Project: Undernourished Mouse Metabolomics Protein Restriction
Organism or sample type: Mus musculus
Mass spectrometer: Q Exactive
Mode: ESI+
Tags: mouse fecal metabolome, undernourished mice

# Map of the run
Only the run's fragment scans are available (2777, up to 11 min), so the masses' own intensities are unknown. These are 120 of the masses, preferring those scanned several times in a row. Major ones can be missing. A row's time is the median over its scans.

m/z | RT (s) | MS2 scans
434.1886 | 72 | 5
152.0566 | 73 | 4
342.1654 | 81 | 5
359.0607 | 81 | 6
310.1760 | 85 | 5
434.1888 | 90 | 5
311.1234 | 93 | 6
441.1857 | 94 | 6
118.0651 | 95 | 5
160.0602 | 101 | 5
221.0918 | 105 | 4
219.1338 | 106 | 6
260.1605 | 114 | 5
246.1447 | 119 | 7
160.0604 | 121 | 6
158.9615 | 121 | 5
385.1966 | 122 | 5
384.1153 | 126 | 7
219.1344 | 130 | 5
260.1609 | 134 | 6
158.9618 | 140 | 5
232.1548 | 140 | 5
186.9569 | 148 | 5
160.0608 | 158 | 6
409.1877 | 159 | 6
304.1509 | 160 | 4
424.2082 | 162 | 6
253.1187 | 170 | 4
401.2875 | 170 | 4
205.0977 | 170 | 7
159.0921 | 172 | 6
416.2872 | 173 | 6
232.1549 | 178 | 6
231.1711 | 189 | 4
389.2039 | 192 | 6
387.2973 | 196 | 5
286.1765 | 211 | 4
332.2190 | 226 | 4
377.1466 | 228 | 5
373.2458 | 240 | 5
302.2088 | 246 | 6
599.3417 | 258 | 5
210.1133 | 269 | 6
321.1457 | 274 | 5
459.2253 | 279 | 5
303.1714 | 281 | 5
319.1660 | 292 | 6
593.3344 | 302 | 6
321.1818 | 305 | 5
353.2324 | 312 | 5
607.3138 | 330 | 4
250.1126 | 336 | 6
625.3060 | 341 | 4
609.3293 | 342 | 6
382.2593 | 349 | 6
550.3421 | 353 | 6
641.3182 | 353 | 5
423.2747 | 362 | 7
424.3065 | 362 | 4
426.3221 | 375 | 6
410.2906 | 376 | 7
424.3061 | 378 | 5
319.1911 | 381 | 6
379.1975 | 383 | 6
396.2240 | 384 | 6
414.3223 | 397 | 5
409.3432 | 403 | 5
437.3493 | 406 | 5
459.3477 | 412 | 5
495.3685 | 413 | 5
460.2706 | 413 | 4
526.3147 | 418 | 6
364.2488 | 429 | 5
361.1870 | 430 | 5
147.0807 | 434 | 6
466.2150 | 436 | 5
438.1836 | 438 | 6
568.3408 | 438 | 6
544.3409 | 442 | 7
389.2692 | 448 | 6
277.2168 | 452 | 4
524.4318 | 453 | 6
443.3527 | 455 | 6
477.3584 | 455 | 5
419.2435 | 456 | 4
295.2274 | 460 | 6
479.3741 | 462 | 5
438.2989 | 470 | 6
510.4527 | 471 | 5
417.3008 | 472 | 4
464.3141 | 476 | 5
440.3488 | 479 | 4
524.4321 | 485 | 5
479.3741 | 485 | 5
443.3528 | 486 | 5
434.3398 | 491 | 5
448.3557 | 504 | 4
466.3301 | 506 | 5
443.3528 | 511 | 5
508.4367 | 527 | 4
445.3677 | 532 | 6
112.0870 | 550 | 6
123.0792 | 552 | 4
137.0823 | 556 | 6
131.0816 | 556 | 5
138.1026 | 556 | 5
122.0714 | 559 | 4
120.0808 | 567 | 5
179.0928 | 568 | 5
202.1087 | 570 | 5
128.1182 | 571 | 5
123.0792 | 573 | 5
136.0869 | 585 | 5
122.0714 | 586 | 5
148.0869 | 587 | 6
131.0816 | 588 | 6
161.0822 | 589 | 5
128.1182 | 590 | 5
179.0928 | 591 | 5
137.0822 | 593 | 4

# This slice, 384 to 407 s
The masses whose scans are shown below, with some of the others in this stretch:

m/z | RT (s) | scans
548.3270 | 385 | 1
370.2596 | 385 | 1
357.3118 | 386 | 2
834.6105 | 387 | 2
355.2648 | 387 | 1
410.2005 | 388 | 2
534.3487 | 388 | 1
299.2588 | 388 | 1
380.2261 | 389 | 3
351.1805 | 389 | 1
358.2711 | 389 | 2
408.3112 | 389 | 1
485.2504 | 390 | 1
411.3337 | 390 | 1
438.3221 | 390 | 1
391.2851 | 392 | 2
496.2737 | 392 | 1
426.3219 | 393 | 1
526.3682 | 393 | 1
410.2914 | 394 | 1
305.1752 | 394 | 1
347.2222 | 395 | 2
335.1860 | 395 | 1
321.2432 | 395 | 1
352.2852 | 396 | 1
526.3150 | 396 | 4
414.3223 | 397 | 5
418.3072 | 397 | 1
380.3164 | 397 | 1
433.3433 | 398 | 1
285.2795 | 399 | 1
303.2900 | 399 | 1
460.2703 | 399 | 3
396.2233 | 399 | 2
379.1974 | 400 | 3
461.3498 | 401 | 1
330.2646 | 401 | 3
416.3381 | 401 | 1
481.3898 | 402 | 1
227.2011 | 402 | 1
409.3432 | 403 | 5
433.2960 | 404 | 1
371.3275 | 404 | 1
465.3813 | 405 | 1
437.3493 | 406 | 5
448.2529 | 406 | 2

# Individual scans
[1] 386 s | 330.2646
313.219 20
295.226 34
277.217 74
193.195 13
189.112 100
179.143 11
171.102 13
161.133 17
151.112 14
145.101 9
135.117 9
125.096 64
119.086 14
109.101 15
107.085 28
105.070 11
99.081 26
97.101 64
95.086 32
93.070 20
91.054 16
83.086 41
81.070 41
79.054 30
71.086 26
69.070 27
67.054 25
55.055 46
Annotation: Ion C18H36NO4+, likely [M+NH4]+ of C18H32O4; structure open. Likely class: Fatty Acyls.

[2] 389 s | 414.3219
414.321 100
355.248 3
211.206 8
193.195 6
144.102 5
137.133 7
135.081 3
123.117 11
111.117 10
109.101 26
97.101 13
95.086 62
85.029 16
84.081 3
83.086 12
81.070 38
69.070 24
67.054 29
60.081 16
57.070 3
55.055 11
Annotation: Assigned product ions: 95.086 C7H11+, 81.070 C6H9+. The ion is C23H44NO5+.

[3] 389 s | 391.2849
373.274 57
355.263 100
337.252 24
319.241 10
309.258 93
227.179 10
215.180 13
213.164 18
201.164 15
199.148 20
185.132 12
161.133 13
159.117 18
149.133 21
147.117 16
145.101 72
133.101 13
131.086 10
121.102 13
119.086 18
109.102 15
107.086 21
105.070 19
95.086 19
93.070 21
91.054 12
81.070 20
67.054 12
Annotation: The precursor loses H2O (water) to 373.274, H4O2 (two waters) to 355.263. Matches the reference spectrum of 12-Ketolithocholic acid. Formula C24H38O4, ion [M+H]+, structure CC(CCC(=O)O)C1CCC2C3CCC4CC(O)CCC4(C)C3CC(=O)C12C.

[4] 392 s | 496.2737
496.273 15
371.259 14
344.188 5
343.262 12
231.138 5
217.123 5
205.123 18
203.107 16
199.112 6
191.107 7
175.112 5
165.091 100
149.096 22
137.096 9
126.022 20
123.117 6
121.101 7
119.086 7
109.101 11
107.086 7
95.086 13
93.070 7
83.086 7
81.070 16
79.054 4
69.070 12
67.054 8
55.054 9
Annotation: Fragments: 165.091 C10H13O2+, 149.096 C10H13O+. Tentative composition C26H42NO6S+.

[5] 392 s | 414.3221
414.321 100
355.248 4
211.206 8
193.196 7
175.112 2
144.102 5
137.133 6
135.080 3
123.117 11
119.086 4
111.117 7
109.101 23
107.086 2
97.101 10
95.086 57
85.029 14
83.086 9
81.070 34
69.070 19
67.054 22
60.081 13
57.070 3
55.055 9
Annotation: Fragment formulas: 95.086 C7H11+, 81.070 C6H9+. The ion is C23H44NO5+.

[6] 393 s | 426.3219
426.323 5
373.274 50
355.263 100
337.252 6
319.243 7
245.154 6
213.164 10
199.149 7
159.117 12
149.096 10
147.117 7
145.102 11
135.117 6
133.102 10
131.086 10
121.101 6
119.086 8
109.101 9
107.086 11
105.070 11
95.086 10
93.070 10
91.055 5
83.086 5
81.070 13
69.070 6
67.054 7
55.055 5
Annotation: Peaks explained: 373.274 C24H37O3+, 355.263 C24H35O2+, 159.117 C12H15+, 81.070 C6H9+. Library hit: cholic acid; C24H40O5; [M+NH4]+; CC(CCC(=O)O)C1CCC2C3C(O)CC4CC(O)CCC4(C)C3CC(O)C12C.

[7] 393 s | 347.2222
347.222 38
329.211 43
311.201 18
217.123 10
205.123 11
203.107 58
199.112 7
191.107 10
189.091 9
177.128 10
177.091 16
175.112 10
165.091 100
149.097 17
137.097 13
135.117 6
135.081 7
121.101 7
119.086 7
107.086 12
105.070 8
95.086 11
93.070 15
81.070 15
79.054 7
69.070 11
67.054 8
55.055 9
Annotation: Fragments: 203.107 C13H15O2+, 165.091 C10H13O2+. The ion is C21H31O4+.

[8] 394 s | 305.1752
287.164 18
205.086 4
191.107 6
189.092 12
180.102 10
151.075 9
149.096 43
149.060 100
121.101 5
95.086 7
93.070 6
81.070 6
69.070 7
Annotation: The ion is C18H25O4+.

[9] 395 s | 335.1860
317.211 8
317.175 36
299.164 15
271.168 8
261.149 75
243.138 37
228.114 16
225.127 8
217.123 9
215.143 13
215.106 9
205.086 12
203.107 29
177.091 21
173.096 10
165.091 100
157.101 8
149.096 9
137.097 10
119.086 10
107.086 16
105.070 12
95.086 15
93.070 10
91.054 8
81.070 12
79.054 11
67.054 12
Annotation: Fragments: 317.175 C19H25O4+, 261.149 C16H21O3+, 243.138 C16H19O2+, 203.107 C13H15O2+, 177.091 C11H13O2+, 165.091 C10H13O2+. The ion is C19H27O5+. Likely class: Benzopyrans.

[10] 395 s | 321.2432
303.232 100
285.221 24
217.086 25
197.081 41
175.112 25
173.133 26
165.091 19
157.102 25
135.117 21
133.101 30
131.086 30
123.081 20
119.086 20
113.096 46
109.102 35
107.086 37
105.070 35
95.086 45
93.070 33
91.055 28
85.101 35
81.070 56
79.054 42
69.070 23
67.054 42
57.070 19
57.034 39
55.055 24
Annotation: Assigned product ions: 303.232 C20H31O2+, 81.070 C6H9+. Ion C20H33O3+, likely [M+H]+ of C20H32O3; structure open.

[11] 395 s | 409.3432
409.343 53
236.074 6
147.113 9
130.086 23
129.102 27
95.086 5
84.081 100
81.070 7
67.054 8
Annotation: Assigned ions: 147.113 C6H15N2O2+, 130.086 C6H12NO2+, 129.102 C6H13N2O+, 84.081 C5H10N+, 81.070 C6H9+, 67.054 C5H7+. Ion C24H45N2O3+, likely [M+H]+ of C24H44N2O3; structure open. Likely class: Carboxylic acids and derivatives.

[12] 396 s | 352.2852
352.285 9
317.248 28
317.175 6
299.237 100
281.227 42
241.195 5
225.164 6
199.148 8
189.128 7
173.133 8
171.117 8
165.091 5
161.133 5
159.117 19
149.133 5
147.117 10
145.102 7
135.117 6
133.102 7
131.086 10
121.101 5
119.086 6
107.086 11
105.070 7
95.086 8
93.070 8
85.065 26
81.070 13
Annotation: Peaks explained: 299.237 C21H31O+, 281.227 C21H29+. Level 3: related to the [M+NH4]+ ion of cholestan-6-oxo-3,5-diol (LMST01010126), CC(C)CCCC(C)C1CCC2C3CC(=O)C4(O)CC(O)CCC4(C)C3CCC12C, with -C6H12 (-84.0939 Da). Ion C21H38NO3+, neutral C21H34O3. Treat the relationship as a lead only.

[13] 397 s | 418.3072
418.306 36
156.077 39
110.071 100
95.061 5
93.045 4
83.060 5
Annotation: Assigned ions: 156.077 C6H10N3O2+, 110.071 C5H8N3+, 95.061 C5H7N2+, 93.045 C5H5N2+, 83.060 C4H7N2+. Ion C24H40N3O3+, likely [M+H]+ of C24H39N3O3; structure open.

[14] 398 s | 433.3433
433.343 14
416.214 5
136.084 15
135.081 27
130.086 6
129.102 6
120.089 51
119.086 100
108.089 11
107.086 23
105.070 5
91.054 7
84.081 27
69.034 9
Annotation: Fragments: 135.081 C9H11O+, 119.086 C9H11+, 84.081 C5H10N+. The ion is C26H45N2O3+.

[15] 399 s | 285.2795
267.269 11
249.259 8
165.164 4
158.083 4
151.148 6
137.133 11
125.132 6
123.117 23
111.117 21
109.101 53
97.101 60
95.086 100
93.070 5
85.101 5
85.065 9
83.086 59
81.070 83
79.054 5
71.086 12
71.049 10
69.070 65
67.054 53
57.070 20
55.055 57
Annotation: Peaks explained: 97.101 C7H13+, 95.086 C7H11+, 81.070 C6H9+, 69.070 C5H9+. The ion is C18H37O2+. Likely class: Fatty Acyls.

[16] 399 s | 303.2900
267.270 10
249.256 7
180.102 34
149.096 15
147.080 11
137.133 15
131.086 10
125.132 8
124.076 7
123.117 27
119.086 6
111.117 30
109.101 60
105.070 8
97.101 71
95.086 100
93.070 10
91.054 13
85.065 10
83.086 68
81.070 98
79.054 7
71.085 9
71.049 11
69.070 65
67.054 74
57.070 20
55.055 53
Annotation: Peaks explained: 95.086 C7H11+, 81.070 C6H9+. Ion C18H39O3+, likely [M+H]+ of C18H38O3; structure open. Likely class: Fatty Acyls.
Structure candidates for C18H38O3 [M+H]+, most likely first: octadecane-1,4,18-triol, OCCCCCCCCCCCCCCC(O)CCCO: 8% | octadecane-1,9,18-triol, OCCCCCCCCCC(O)CCCCCCCCO: 3% | not listed: 89%

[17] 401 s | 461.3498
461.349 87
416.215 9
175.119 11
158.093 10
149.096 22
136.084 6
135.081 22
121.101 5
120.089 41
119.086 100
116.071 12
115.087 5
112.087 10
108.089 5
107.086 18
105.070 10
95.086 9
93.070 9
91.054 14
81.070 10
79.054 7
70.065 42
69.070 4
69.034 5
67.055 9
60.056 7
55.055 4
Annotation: Peaks explained: 175.119 C6H15N4O2+, 119.086 C9H11+, 116.071 C5H10NO2+, 107.086 C8H11+, 91.054 C7H7+, 70.065 C4H8N+. Tentative: FA 20:4 amide of arginine (C26H44N4O3, [M+H]+). Class: N-acyl amide.

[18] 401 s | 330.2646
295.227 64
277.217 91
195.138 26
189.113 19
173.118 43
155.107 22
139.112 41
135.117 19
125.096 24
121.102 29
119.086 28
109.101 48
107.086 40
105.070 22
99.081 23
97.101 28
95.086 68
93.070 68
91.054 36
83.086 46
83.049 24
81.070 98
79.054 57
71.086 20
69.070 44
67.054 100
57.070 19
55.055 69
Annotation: Peaks explained: 277.217 C18H29O2+, 81.070 C6H9+, 67.054 C5H7+. Ion C18H36NO4+, likely [M+NH4]+ of C18H32O4; structure open.

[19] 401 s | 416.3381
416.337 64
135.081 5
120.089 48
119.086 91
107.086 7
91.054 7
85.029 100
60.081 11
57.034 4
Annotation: Fragment formulas: 119.086 C9H11+, 85.029 C4H5O2+, 60.081 C3H10N+. Level 3: CAR 16:0;O | C23H45NO5 | [M+H]+. Only the carbons, unsaturation and extra oxygens of the chain are known.

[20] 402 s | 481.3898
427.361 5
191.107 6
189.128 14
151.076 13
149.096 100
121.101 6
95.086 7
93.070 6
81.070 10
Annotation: Peaks explained: 189.128 C13H17O+, 151.076 C9H11O2+, 149.096 C10H13O+, 81.070 C6H9+. Tentative composition C29H53O5+.

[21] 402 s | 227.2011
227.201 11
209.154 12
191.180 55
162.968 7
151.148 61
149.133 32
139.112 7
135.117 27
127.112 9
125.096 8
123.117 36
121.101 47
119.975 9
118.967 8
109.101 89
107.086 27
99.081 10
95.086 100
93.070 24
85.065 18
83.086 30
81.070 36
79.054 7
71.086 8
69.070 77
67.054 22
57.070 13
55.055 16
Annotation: Fragment formulas: 109.101 C8H13+, 95.086 C7H11+. Ion C14H27O2+, likely [M+H]+ of C14H26O2; structure open.

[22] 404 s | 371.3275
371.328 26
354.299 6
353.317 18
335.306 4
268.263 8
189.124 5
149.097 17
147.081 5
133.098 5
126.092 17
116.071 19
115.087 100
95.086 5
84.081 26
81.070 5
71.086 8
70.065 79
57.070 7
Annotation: Assigned product ions: 115.087 C5H11N2O+, 70.065 C4H8N+. The ion is C21H43N2O3+. Likely class: Carboxylic acids and derivatives.

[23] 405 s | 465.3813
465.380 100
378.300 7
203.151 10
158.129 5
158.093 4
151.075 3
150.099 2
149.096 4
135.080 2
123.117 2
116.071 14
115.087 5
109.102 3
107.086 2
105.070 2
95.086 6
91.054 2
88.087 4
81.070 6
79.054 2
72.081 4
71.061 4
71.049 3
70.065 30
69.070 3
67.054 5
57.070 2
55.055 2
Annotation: Peaks explained: 203.151 C8H19N4O2+, 116.071 C5H10NO2+, 70.065 C4H8N+. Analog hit: FA 18:2 amide of arginine | [M+H]+ | delta +28.0313 | +C2H4. So [M+H]+ of C26H48N4O3. Probably C2H4 more (chain two carbons longer, or two methyls); the site is not known. The link is tentative.

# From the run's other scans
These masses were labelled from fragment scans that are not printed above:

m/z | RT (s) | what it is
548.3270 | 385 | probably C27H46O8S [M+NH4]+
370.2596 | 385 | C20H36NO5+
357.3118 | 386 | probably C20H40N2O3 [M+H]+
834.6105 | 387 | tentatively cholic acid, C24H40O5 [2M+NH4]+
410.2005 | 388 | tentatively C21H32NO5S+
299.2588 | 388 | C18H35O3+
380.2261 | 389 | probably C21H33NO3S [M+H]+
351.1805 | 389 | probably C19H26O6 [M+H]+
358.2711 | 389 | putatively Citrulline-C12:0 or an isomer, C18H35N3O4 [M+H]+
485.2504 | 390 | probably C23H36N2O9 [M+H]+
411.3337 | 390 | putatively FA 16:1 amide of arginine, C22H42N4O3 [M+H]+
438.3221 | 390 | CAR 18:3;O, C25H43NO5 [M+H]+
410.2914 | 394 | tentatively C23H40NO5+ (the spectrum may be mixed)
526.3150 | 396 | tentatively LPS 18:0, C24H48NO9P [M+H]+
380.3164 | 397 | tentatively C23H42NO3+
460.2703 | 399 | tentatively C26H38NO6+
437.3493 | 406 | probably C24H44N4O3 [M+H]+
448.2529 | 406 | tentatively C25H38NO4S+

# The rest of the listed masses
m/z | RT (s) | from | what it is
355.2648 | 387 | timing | probably [M+H-2H2O]+ of the molecule that gives 391.2851 (putatively 12-Ketolithocholic acid)
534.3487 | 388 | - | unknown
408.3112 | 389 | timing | probably [M+NH4]+ of the molecule that gives 391.2851 (putatively 12-Ketolithocholic acid)
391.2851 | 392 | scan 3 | putatively 12-Ketolithocholic acid, C24H38O4 [M+H]+
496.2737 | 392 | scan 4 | tentatively C26H42NO6S+
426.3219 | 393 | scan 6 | putatively cholic acid, C24H40O5 [M+NH4]+
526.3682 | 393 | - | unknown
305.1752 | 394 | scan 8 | C18H25O4+
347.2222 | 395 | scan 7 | C21H31O4+
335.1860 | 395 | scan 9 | C19H27O5+
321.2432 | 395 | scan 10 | probably C20H32O3 [M+H]+
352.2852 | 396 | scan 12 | probably C21H34O3 [M+NH4]+
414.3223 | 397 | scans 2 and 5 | C23H44NO5+
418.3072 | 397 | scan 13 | probably C24H39N3O3 [M+H]+
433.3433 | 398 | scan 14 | C26H45N2O3+
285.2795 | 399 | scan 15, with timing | probably [M+H-H2O]+ of the molecule that gives 303.2900 (C18H38O3)
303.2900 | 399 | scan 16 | probably C18H38O3 [M+H]+
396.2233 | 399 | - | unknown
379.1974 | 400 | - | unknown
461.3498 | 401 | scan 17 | tentatively FA 20:4 amide of arginine or an isomer, C26H44N4O3 [M+H]+
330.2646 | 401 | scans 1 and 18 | probably C18H32O4 [M+NH4]+
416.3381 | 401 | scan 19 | CAR 16:0;O, C23H45NO5 [M+H]+
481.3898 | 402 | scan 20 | tentatively C29H53O5+
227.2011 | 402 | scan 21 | probably C14H26O2 [M+H]+
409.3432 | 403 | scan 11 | probably C24H44N2O3 [M+H]+
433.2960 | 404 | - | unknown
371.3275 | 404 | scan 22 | C21H43N2O3+
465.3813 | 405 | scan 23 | probably C26H48N4O3 [M+H]+

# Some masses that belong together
- At 392 s, 3 masses probably come from one molecule, putatively 12-Ketolithocholic acid (C24H38O4): 391.2851 [M+H]+, 408.3112 [M+NH4]+ and 355.2648 [M+H-2H2O]+.
- At 399 s, 2 masses probably come from one molecule, C18H38O3: 303.2900 [M+H]+ and 285.2795 [M+H-H2O]+.